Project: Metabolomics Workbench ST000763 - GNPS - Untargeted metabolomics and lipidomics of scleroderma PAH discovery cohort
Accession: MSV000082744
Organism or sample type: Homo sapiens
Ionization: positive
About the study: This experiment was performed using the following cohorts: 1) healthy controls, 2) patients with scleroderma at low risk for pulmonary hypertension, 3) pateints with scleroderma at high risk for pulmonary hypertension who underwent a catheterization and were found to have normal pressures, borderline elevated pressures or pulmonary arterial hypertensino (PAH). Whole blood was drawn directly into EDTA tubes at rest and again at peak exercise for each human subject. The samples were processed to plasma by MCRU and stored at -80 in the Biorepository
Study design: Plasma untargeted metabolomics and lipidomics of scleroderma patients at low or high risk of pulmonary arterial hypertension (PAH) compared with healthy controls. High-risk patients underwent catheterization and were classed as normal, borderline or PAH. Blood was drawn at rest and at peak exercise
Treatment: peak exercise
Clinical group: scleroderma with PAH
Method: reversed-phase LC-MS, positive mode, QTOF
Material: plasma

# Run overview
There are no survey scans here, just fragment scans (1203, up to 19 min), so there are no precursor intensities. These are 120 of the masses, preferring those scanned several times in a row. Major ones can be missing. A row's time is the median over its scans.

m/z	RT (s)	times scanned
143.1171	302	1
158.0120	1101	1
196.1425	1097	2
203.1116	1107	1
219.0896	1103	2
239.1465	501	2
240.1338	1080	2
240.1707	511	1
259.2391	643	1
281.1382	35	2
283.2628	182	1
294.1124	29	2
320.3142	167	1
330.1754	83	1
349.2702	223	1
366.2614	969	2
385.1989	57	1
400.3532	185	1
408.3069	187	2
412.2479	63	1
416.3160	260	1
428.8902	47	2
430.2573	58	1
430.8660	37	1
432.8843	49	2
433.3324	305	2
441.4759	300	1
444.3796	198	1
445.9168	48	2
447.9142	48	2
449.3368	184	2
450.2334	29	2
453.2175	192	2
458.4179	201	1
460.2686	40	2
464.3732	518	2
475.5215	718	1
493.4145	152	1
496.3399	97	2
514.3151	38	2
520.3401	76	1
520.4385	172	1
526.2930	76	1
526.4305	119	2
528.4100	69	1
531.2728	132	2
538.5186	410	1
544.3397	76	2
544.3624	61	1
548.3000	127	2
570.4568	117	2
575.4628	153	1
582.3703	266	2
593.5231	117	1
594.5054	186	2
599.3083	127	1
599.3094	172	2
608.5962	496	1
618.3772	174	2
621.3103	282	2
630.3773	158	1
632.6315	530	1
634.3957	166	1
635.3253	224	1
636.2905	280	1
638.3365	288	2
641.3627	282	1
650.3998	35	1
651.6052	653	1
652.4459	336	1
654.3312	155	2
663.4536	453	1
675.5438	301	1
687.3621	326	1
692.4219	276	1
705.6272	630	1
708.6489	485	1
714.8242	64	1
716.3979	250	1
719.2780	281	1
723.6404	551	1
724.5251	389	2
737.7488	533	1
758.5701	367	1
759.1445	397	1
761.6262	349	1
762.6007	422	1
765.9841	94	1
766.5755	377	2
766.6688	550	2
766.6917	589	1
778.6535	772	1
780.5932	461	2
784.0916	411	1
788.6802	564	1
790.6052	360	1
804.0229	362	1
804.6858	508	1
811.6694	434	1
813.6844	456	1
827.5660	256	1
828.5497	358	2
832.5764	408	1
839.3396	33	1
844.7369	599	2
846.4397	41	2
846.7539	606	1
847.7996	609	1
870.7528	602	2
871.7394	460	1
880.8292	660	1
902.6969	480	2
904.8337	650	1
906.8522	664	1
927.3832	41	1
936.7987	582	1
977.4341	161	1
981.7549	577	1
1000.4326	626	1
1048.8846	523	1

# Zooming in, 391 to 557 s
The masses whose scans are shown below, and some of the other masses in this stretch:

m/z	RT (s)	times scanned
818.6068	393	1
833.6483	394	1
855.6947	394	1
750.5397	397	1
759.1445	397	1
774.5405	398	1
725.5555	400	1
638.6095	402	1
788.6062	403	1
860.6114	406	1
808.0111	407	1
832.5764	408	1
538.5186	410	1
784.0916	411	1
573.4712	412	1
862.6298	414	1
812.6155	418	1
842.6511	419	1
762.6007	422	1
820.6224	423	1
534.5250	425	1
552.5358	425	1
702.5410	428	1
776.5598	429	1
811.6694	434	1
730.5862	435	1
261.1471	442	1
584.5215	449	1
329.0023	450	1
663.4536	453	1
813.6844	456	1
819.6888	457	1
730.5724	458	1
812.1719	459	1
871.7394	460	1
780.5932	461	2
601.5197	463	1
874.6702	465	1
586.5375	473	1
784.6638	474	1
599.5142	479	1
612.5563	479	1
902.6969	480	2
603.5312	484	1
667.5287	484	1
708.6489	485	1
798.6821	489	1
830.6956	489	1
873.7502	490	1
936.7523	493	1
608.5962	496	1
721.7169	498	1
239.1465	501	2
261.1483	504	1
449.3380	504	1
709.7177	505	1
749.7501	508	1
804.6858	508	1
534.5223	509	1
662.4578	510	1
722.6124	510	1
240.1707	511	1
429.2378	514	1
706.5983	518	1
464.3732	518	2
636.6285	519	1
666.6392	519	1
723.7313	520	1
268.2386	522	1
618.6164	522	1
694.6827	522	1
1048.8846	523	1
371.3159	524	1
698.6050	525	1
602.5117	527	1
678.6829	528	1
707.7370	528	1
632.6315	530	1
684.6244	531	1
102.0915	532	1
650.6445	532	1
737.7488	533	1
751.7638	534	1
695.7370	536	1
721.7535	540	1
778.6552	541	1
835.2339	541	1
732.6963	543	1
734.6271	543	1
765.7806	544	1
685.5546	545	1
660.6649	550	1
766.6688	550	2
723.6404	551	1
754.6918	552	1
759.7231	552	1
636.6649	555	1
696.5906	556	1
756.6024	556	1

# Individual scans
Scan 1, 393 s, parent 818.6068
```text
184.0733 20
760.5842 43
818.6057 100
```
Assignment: Ion formula probably C48H85NO7P+. This scan alone may not settle the call.

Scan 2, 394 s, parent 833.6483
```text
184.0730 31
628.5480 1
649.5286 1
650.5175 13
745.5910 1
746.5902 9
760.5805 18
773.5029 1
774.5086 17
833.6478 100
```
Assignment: A weak lead: SM 44:6;O2, C49H89N2O6P, [M+H]+. This scan alone may not settle the call.
Peak assignments:
  m/z 184.0730 C5H15NO4P+
  m/z 650.5175 C38H71N2O4P+•
  m/z 760.5805 C46H81O6P+•
  m/z 833.6478 precursor

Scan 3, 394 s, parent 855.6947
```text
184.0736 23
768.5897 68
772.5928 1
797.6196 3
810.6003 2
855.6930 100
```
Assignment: Ion formula probably C49H96N2O7P+.
Peak assignments:
  m/z 184.0736 C5H15NO4P+
  m/z 768.5897 C44H83NO7P+ loss of C5H13N
  m/z 797.6196 C45H86N2O7P+ loss of C4H10
  m/z 855.6930 precursor

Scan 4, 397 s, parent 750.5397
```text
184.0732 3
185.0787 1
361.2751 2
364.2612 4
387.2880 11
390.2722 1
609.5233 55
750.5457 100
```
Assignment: Ion formula C43H77NO7P+; adduct and structure open.

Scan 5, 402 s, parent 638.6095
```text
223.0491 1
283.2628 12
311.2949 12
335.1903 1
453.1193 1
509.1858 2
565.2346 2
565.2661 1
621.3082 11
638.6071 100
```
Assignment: Ion formula probably C40H80NO4+.
Peak assignments:
  m/z 283.2628 C18H35O2+
  m/z 311.2949 C20H39O2+
  m/z 638.6071 precursor

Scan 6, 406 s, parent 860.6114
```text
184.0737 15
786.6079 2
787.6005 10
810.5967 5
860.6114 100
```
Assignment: C50H87NO8P+; most likely C50H86NO8P as [M+H]+. No structure assigned.
Peak assignments:
  m/z 184.0737 C5H15NO4P+
  m/z 787.6005 C48H84O6P+ loss of C2H3NO2
  m/z 810.5967 C46H85NO8P+ loss of C4H2
  m/z 860.6114 precursor

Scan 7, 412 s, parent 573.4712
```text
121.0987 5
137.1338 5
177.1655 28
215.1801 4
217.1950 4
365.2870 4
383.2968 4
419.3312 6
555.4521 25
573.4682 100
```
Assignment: Small ions: 137.1338 C10H17+. Formula: undetermined. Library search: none.

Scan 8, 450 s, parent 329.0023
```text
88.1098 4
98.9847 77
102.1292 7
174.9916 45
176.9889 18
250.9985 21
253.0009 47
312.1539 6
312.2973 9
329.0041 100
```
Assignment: Formula: undetermined. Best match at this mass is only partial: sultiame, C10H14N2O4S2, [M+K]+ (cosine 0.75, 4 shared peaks).

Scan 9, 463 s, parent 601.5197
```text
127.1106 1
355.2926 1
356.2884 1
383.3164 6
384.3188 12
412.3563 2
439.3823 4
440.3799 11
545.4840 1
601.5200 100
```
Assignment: Ion formula probably C35H70NO6+. What was isolated is the M+1 isotope of that ion.

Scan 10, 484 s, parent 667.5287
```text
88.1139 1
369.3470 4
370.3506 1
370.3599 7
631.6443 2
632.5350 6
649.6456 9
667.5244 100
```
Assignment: Ion formula probably C41H72NaO5+. This ion alone may not settle the call.

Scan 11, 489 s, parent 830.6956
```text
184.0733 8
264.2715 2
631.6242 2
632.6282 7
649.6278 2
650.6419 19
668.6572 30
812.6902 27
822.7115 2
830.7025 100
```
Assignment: Likely the lipid HexCer 42:1;O3 (C48H93NO9, [M+H]+). What was isolated is the M+2 isotope of that ion.

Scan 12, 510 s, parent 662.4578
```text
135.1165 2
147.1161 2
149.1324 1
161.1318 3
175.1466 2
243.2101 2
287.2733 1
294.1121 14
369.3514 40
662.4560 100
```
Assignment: Candidate ion formulas, none certain: C45H60NO3+, score 0.23; C38H64NO8+, score 0.10; C36H65NNaO8+, score 0.10. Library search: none.

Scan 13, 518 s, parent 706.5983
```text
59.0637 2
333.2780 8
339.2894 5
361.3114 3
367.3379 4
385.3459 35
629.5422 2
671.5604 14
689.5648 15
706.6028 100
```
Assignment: Ion formula probably C43H80NO6+. This scan alone may not settle the call.
Peak assignments:
  m/z 333.2780 C22H37O2+
  m/z 339.2894 C21H39O3+
  m/z 361.3114 C24H41O2+
  m/z 367.3379 C27H43+
  m/z 385.3459 C27H45O+
  m/z 671.5604 C43H75O5+ loss of H2O + NH3
  m/z 706.6028 precursor

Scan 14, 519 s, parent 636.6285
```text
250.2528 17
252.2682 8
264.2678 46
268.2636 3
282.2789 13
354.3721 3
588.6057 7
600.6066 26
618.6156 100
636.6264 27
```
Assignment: Level 3: Cer 41:1;O2 | C41H81NO3 | [M+H]+.
Peak assignments:
  m/z 250.2528 C17H32N+
  m/z 252.2682 C17H34N+
  m/z 264.2678 C18H34N+
  m/z 282.2789 C18H36NO+
  m/z 588.6057 C40H78NO+ loss of CH4O2
  m/z 600.6066 C41H78NO+ loss of 2 H2O
  m/z 618.6156 C41H80NO2+ loss of H2O
  m/z 636.6264 precursor

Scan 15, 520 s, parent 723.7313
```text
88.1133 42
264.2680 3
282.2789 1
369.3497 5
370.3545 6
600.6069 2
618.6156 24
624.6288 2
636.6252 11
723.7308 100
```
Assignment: Small ions: 88.1133 C5H14N+. Candidate ion formulas, none certain: C46H95N2O3+, score 0.41. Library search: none.

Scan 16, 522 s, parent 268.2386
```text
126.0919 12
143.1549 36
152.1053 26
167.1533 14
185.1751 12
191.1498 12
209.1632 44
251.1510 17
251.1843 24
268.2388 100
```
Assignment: Small ions: 143.1549 C8H19N2+, 126.0919 C7H12NO+. Formula: undetermined. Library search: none.

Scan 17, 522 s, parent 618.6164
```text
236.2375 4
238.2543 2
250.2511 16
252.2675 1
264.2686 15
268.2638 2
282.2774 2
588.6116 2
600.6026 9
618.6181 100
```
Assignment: Elutes with scan 14, and the two masses fit one molecule, C41H81NO3, as [M+H]+ there and [M+H-H2O]+ here. The ion is then C41H80NO2+.

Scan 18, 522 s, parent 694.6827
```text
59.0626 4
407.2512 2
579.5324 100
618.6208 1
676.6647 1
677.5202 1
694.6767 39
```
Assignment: Likely inorganic or metal-containing ion.

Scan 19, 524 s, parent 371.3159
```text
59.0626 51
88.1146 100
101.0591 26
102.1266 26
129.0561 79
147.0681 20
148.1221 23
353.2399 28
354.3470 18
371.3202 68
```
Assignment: Ion formula probably C22H43O4+.

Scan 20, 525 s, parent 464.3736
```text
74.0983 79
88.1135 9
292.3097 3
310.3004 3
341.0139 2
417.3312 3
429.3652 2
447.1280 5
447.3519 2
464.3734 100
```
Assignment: Ion formula probably C28H50NO4+. This scan alone may not settle the call.

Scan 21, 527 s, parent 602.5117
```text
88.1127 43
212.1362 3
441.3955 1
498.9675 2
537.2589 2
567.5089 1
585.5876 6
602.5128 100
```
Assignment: Ion formula probably C38H68NO4+.
Peak assignments:
  m/z 88.1127 C5H14N+
  m/z 602.5128 precursor

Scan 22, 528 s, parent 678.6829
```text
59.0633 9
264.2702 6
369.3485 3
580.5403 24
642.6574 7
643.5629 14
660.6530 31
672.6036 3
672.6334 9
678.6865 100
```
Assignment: Likely inorganic or metal-containing ion.

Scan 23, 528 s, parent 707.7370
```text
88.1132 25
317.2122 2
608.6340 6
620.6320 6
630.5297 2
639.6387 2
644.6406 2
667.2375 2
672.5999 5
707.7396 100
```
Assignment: Small ions: 88.1132 C5H14N+. Candidate ion formulas, none certain: C46H95N2O2+, score 0.41. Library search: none.

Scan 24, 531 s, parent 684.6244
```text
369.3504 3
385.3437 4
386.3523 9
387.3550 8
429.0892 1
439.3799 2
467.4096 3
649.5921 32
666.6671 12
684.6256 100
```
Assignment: Likely the lipid Cer 43:2;O2 (C43H83NO3, [M+Na]+). This ion alone may not settle the call.
Peak assignments:
  m/z 385.3437 C25H46NaO+
  m/z 684.6256 precursor

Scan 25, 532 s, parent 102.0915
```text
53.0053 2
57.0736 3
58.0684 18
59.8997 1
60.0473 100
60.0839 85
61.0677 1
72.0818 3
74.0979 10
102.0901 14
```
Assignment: Ion formula probably C5H12NO+.

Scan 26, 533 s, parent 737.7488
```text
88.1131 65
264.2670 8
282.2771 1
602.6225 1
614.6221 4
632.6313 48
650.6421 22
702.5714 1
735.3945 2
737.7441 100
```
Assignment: Small ions: 88.1131 C5H14N+. Candidate ion formulas, none certain: C47H97N2O3+, score 0.27. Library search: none.

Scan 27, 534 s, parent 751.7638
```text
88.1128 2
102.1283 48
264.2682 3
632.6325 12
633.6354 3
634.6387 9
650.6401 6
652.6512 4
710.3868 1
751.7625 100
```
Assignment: Small ions: 102.1283 C6H16N+. Candidate ion formulas, none certain: C48H99N2O3+, score 0.28. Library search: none.

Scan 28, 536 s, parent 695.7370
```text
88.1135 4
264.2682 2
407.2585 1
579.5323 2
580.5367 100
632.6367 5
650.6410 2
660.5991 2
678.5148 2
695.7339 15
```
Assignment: Likely inorganic or metal-containing ion.

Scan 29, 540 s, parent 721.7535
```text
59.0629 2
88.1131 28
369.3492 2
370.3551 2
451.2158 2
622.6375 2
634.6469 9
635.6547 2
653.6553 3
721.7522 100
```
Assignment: Small ions: 88.1131 C5H14N+. Candidate ion formulas, none certain: C47H97N2O2+, score 0.30. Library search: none.

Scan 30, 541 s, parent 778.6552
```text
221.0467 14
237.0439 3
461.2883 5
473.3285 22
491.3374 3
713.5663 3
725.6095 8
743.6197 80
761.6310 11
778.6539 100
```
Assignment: Losses from the precursor: NH3 to 761.6310, H2O + NH3 to 743.6197. Formula: undetermined. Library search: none.

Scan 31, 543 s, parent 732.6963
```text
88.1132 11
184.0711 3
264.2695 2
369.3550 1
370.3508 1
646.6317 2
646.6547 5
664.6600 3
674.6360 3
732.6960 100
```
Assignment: Small ions: 88.1132 C5H14N+. Candidate ion formulas, none certain: C46H90N3O3+, score 0.41. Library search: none.

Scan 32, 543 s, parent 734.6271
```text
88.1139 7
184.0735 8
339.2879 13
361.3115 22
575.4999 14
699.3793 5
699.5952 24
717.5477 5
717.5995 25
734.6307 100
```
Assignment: Losses from the precursor: NH3 to 717.5995, H2O + NH3 to 699.5952. Formula: undetermined. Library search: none.

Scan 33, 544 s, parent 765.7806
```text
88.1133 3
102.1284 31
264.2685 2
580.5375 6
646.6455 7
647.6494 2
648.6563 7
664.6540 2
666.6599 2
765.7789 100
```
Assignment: Small ions: 102.1284 C6H16N+, 88.1133 C5H14N+. Formula: undetermined. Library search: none.

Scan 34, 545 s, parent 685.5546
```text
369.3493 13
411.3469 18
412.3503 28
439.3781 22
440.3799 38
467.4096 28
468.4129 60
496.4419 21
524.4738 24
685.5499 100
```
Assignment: Ion formula probably C45H74NaO3+. This ion alone may not settle the call.

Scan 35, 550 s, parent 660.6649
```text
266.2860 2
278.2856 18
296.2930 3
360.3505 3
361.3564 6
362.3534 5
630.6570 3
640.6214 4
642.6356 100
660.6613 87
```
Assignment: Likely the lipid Cer 44:1;O2 (C44H87NO3, [M+H-H2O]+).
Peak assignments:
  m/z 278.2856 C19H36N+
  m/z 642.6356 C44H82O2+•
  m/z 660.6613 precursor

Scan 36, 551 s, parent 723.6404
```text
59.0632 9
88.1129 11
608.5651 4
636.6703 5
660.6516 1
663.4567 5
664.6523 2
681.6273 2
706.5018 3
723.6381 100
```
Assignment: Ion formula probably C47H83N2O3+. This ion alone may not settle the call.

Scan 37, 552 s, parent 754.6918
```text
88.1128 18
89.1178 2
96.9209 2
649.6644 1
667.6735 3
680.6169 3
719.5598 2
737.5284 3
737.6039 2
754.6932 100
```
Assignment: Ion formula probably C46H92NO6+.
Peak assignments:
  m/z 680.6169 C42H82NO5+ loss of C4H10O
  m/z 754.6932 precursor

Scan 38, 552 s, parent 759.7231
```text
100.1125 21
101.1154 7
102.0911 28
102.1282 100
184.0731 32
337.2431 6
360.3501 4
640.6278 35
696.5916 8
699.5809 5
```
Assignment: Small ions: 102.1282 C6H16N+, 100.1125 C6H14N+. Formula: undetermined. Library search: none.

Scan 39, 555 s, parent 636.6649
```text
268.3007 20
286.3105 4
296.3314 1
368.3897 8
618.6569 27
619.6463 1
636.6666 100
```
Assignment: [M+H]+ of C42H85NO2; a weak lead is N-[(2S,3R)-3-hydroxyoctadecan-2-yl]tetracosanamide, CCCCCCCCCCCCCCCCCCCCCCCC(=O)NC(C)C(O)CCCCCCCCCCCCCCC or something close to it.
Peak assignments:
  m/z 268.3007 C18H38N+
  m/z 286.3105 C18H40NO+
  m/z 296.3314 C20H42N+
  m/z 368.3897 C24H50NO+
  m/z 618.6569 C42H84NO+ loss of H2O
  m/z 636.6666 precursor

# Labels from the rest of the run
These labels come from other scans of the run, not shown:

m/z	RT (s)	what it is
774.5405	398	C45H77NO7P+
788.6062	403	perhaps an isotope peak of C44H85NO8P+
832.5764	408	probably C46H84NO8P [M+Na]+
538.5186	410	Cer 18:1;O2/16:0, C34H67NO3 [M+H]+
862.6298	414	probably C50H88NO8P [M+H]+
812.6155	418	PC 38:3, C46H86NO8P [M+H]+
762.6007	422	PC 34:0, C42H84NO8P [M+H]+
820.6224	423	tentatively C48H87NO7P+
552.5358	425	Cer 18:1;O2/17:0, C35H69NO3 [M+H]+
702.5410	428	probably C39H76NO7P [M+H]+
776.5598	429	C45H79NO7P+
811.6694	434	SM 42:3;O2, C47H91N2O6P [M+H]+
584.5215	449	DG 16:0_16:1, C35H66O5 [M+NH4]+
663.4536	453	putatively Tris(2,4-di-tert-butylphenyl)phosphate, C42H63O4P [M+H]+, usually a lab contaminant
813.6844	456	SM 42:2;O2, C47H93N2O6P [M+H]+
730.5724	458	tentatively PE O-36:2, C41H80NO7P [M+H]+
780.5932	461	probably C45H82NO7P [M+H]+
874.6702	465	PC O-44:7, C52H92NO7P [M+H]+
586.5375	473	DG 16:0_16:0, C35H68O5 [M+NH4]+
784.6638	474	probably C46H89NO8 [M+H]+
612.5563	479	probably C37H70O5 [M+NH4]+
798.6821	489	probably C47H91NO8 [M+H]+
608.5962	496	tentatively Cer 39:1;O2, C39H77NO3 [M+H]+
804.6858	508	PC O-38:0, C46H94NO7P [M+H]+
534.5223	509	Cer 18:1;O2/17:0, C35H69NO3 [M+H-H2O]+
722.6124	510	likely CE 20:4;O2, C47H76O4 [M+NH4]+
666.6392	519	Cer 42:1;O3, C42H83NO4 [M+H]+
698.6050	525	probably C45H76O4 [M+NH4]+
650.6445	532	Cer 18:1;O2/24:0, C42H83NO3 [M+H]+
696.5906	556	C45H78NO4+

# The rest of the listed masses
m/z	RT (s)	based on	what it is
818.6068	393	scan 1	tentatively C48H85NO7P+
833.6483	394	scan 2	tentatively SM 44:6;O2, C49H89N2O6P [M+H]+
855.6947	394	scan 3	tentatively C49H96N2O7P+
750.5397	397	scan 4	probably C43H77NO7P+
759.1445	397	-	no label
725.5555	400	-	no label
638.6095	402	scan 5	tentatively C40H80NO4+
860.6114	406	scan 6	probably C50H86NO8P [M+H]+
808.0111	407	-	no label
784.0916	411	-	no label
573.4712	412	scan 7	no label
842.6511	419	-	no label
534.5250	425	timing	probably [M+H-H2O]+ of the molecule that gives 552.5358 (Cer 18:1;O2/17:0)
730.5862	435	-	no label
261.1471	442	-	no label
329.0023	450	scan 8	no label
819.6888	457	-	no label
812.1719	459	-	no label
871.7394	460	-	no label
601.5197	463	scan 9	perhaps an isotope peak of C35H70NO6+
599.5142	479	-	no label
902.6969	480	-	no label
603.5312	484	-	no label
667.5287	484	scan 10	tentatively C41H72NaO5+
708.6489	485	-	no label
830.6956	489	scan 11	perhaps an isotope peak of C48H94NO9+
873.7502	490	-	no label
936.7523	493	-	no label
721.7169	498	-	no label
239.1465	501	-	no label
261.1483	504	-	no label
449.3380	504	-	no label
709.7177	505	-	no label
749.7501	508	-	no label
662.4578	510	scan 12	no label
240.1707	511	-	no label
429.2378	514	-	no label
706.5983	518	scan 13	tentatively C43H80NO6+
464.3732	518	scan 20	tentatively C28H50NO4+
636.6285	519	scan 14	Cer 41:1;O2, C41H81NO3 [M+H]+
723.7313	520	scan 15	no label
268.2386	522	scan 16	no label
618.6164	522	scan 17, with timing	probably [M+H-H2O]+ of the molecule that gives 636.6285 (Cer 41:1;O2)
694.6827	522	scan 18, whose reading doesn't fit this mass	no label
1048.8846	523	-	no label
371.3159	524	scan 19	tentatively C22H43O4+
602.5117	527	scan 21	tentatively C38H68NO4+
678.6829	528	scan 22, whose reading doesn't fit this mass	no label
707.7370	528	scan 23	no label
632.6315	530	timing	probably [M+H-H2O]+ of the molecule that gives 650.6445 (Cer 18:1;O2/24:0)
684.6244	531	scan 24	likely Cer 43:2;O2, C43H83NO3 [M+Na]+
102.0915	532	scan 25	tentatively C5H12NO+
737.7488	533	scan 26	no label
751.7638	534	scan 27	no label
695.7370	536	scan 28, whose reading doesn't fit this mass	no label
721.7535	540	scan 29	no label
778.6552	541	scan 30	no label
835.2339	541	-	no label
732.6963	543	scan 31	no label
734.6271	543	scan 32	no label
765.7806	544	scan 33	no label
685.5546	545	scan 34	tentatively C45H74NaO3+
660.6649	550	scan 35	likely Cer 44:1;O2, C44H87NO3 [M+H-H2O]+
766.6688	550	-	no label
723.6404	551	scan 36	tentatively C47H83N2O3+
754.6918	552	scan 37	tentatively C46H92NO6+
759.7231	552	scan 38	no label
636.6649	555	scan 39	tentatively N-[(2S,3R)-3-hydroxyoctadecan-2-yl]tetracosanamide or an isomer, C42H85NO2 [M+H]+
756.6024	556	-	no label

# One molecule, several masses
- At 425 s, 2 masses probably come from one molecule, Cer 18:1;O2/17:0 (C35H69NO3): 552.5358 [M+H]+ and 534.5250 [M+H-H2O]+.
- At 519 s, 2 masses probably come from one molecule, Cer 41:1;O2 (C41H81NO3): 636.6285 [M+H]+ and 618.6164 [M+H-H2O]+.
- At 532 s, 2 masses probably come from one molecule, Cer 18:1;O2/24:0 (C42H83NO3): 650.6445 [M+H]+ and 632.6315 [M+H-H2O]+.